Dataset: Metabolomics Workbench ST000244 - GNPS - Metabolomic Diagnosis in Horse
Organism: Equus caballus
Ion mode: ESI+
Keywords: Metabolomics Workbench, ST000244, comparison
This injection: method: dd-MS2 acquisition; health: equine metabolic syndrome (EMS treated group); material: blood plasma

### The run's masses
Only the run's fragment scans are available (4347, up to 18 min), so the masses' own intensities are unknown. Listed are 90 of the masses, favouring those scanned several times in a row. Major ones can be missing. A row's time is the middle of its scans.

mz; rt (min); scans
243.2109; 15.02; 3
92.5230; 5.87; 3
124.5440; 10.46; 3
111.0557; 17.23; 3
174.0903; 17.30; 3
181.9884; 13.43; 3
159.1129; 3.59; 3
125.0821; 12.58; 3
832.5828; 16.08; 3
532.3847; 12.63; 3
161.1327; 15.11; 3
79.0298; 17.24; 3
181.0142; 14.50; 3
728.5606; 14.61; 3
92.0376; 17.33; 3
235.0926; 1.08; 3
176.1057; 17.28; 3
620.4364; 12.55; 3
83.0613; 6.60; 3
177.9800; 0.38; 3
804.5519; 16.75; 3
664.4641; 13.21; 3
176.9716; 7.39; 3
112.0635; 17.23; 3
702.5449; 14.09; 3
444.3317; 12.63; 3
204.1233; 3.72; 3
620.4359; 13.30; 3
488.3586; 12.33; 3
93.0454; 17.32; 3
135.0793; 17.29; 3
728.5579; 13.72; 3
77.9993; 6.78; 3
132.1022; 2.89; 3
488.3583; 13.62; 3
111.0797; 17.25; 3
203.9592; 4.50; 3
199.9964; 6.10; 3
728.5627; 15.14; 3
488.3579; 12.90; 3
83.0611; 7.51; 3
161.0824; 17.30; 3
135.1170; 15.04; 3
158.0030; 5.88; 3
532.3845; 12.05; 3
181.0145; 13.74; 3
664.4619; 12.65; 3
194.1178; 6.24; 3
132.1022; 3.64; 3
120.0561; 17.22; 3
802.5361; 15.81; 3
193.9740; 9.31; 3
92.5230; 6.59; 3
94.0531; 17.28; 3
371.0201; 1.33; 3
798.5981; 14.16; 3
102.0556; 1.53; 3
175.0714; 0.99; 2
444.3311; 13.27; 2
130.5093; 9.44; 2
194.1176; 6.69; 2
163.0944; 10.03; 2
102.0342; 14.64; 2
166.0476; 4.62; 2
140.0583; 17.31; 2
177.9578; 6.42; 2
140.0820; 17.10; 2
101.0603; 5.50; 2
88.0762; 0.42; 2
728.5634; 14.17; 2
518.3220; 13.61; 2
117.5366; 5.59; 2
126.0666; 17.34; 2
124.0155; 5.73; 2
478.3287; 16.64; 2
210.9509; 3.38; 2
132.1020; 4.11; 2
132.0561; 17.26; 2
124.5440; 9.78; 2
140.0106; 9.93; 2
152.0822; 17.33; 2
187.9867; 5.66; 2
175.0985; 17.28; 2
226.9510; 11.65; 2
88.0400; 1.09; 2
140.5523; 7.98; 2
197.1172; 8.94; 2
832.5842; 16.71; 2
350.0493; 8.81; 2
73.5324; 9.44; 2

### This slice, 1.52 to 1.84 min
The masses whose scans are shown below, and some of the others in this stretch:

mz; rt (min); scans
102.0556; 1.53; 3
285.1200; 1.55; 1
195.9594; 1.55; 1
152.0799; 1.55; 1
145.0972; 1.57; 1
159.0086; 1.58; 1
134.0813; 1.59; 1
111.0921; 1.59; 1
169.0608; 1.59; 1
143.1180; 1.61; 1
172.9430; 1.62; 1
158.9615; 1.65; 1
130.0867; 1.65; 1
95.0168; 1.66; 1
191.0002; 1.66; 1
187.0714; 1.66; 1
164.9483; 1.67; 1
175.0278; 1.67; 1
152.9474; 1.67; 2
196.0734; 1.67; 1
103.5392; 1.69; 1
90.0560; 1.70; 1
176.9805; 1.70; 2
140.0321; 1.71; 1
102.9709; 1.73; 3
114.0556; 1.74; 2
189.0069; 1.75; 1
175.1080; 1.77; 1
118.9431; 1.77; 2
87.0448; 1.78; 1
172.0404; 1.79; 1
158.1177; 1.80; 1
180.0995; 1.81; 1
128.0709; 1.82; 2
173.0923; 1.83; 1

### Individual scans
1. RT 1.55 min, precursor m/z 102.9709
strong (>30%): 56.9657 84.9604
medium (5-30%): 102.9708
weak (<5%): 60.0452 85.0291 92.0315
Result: Losses from the precursor: H2O to 84.9604, CH2O2 to 56.9657.

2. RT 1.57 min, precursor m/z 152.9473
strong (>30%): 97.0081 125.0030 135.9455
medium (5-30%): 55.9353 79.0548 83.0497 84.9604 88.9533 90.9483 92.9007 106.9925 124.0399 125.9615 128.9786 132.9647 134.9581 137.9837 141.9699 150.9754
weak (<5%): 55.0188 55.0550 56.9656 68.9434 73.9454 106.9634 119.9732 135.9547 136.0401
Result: Likely inorganic or metal-containing ion. Estimated probability 0.80.

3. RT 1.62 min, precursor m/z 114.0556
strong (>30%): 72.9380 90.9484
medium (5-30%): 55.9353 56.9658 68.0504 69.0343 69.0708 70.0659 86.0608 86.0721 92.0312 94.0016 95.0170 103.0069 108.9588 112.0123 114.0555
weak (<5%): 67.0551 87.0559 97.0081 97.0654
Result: Ion formula probably C5H8NO2+. May be an in-source fragment. Much of the strong signal is not assigned to this ion.

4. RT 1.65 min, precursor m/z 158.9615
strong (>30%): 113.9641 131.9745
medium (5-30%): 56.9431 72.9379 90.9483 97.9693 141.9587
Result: Likely salt cluster ion. Estimated probability 0.80.

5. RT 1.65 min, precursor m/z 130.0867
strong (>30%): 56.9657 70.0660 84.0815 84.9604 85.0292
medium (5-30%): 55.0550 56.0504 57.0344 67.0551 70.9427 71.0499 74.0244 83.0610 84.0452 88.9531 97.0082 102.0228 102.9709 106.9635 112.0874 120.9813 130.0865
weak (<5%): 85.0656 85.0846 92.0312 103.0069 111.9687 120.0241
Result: Composition C6H12NO2+; not identified further. Estimated probability 1.00.
Peak formulas, by exact mass:
- 130.0865: precursor
- 85.0292: C4H5O2+ (loss of C2H7N)
- 84.0815: C5H10N+ (loss of CH2O2)
- 84.0452: C4H6NO+ (loss of C2H6O)
- 74.0244: C2H4NO2+ (loss of C4H8)
- 71.0499: C4H7O+ (loss of C2H5NO)
- 70.0660: C4H8N+ (loss of C2H4O2)
- 67.0551: C5H7+ (loss of CH5NO2)
- 57.0344: C3H5O+ (loss of C3H7NO)
- 56.0504: C3H6N+ (loss of C3H6O2)
- 55.0550: C4H7+ (loss of C2H5NO2)
Possible structures for C6H11NO2 [M+H]+ (probability):
- Pipecolic acid, O=C(O)C1CCCCN1: 0.07
- Coronamic acid, CCC1CC1(N)C(=O)O: 0.06
- NC(CC1CC1)C(=O)O: 0.04
- other: 0.83

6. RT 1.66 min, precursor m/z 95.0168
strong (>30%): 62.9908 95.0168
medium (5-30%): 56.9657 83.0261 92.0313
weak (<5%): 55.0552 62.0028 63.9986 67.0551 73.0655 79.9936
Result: Ion formula probably C2H7O2S+. The call may need more than this one scan.

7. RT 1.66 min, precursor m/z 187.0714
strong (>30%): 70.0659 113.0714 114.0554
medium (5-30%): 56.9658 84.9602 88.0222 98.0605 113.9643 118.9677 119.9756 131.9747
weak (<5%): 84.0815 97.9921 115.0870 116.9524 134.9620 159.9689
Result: Composition C7H11N2O4+; not identified further. Estimated probability 0.93. Class: Carboxylic acids and derivatives.
Peak formulas, by exact mass:
- 114.0554: C5H8NO2+ (loss of C2H3NO2)
- 113.0714: C5H9N2O+ (loss of C2H2O3)
- 98.0605: C5H8NO+ (loss of C2H3NO3)
- 70.0659: C4H8N+

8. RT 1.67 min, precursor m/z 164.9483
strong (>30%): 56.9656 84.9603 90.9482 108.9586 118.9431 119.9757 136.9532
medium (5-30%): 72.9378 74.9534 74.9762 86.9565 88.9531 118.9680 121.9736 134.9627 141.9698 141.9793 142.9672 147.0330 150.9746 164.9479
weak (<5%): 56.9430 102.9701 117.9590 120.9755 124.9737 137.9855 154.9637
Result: Likely inorganic or metal-containing ion. Estimated probability 0.80.

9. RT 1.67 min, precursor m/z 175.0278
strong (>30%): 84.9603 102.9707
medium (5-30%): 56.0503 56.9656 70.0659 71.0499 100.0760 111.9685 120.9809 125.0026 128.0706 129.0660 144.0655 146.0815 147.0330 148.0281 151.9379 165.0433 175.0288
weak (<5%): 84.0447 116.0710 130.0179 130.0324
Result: Low-mass fragments fit 70.0659 C4H8N+, 56.0503 C3H6N+.

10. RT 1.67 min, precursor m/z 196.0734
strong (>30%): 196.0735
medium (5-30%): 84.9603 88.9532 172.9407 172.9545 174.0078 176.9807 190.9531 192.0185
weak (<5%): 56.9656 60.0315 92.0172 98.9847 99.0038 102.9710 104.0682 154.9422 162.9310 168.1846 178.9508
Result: Reads as calcium adduct ion (CaC4H16N2O4+). Estimated probability 0.53.

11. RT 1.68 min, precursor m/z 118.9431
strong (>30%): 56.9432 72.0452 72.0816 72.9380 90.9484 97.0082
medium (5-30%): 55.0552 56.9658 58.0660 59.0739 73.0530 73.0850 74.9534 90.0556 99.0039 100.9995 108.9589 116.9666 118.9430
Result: Reads as iron adduct ion (FeCH3O3+). Estimated probability 0.97.

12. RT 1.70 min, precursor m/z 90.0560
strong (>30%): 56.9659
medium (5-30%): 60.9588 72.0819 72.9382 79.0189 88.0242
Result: Ion formula probably C3H8NO2+. Much of the strong signal is not assigned to this ion.

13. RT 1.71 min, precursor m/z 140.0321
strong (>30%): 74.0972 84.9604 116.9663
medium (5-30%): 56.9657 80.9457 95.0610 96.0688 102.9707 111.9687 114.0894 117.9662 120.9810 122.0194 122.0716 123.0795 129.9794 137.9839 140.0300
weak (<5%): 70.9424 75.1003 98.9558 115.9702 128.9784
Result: No annotation.

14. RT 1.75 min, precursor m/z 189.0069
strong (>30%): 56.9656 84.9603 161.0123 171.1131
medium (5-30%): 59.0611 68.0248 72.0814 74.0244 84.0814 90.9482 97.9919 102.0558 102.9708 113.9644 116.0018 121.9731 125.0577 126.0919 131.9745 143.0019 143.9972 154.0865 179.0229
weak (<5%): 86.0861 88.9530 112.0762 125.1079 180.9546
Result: Losses from the precursor: CO to 161.0123, C5H8O4 to 56.9656. Low-mass fragments fit 74.0244 C2H4NO2+.

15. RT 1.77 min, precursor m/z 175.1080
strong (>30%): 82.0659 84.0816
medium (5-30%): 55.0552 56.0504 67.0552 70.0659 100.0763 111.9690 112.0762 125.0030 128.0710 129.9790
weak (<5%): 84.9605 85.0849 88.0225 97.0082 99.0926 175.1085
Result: Composition C7H15N2O3+; not identified further. Estimated probability 0.99. Class: Carboxylic acids and derivatives.
Peak formulas, by exact mass:
- 175.1085: precursor
- 128.0710: C6H10NO2+ (loss of CH5NO)
- 112.0762: C6H10NO+ (loss of CH5NO2)
- 100.0763: C5H10NO+ (loss of C2H5NO2)
- 99.0926: C5H11N2+ (loss of C2H4O3)
- 84.0816: C5H10N+ (loss of C2H5NO3)
- 82.0659: C5H8N+ (loss of C2H7NO3)
- 70.0659: C4H8N+
- 67.0552: C5H7+
- 56.0504: C3H6N+
- 55.0552: C4H7+

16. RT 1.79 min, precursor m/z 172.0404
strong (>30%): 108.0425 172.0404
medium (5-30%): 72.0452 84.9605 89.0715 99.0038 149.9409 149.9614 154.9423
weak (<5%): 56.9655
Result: Likely formula C5H11NO2S ([M+Na]+, ion C5H11NNaO2S+). Estimated probability 0.71.
Peak formulas, by exact mass:
- 172.0404: precursor
- 108.0425: C4H7NNaO+ (loss of CH4OS)
- 72.0452: C3H6NO+ (loss of C2H5NaOS)

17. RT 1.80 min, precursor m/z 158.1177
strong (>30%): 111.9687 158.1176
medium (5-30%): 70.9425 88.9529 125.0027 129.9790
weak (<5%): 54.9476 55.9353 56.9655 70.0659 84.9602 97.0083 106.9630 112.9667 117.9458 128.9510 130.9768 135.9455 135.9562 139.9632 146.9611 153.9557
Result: Ion formula probably C8H16NO2+. The call may need more than this one scan.

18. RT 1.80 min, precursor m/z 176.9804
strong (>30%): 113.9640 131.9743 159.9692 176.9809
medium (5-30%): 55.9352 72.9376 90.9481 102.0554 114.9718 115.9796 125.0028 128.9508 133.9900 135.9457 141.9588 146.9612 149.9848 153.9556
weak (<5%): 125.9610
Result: Likely inorganic or metal-containing ion. Estimated probability 0.80.

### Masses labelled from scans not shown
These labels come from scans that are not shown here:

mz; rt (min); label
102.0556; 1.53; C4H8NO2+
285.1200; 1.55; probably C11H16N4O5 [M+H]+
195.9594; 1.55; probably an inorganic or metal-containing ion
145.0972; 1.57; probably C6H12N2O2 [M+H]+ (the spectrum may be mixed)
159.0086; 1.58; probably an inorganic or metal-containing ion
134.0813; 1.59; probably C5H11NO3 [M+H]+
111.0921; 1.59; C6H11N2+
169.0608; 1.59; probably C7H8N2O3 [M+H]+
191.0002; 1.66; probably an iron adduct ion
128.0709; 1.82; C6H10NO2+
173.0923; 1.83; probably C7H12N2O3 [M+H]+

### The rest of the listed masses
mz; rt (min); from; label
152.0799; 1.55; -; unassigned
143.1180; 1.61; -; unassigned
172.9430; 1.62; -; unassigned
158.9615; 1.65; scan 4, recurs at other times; probably a salt cluster ion (perhaps background, or a peak's tail)
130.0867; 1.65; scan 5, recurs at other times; C6H12NO2+ (perhaps background, or a peak's tail)
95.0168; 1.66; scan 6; tentatively C2H7O2S+
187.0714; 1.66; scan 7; C7H11N2O4+
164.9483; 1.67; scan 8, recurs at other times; probably an inorganic or metal-containing ion (perhaps background, or a peak's tail)
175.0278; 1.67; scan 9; unassigned
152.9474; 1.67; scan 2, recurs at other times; probably an inorganic or metal-containing ion (perhaps background, or a peak's tail)
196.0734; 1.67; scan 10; probably a calcium adduct ion
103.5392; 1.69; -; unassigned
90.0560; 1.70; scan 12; tentatively C3H8NO2+ (the spectrum may be mixed)
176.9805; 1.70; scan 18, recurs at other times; probably an inorganic or metal-containing ion (perhaps background, or a peak's tail)
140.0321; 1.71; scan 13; unassigned
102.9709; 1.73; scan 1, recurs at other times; unassigned (perhaps background, or a peak's tail)
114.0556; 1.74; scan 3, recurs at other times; tentatively C5H8NO2+ (the spectrum may be mixed) (perhaps background, or a peak's tail)
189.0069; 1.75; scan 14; unassigned
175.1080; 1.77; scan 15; C7H15N2O3+
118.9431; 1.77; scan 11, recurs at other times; probably an iron adduct ion (perhaps background, or a peak's tail)
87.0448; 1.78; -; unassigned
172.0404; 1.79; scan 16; probably C5H11NO2S [M+Na]+
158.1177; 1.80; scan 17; tentatively C8H16NO2+
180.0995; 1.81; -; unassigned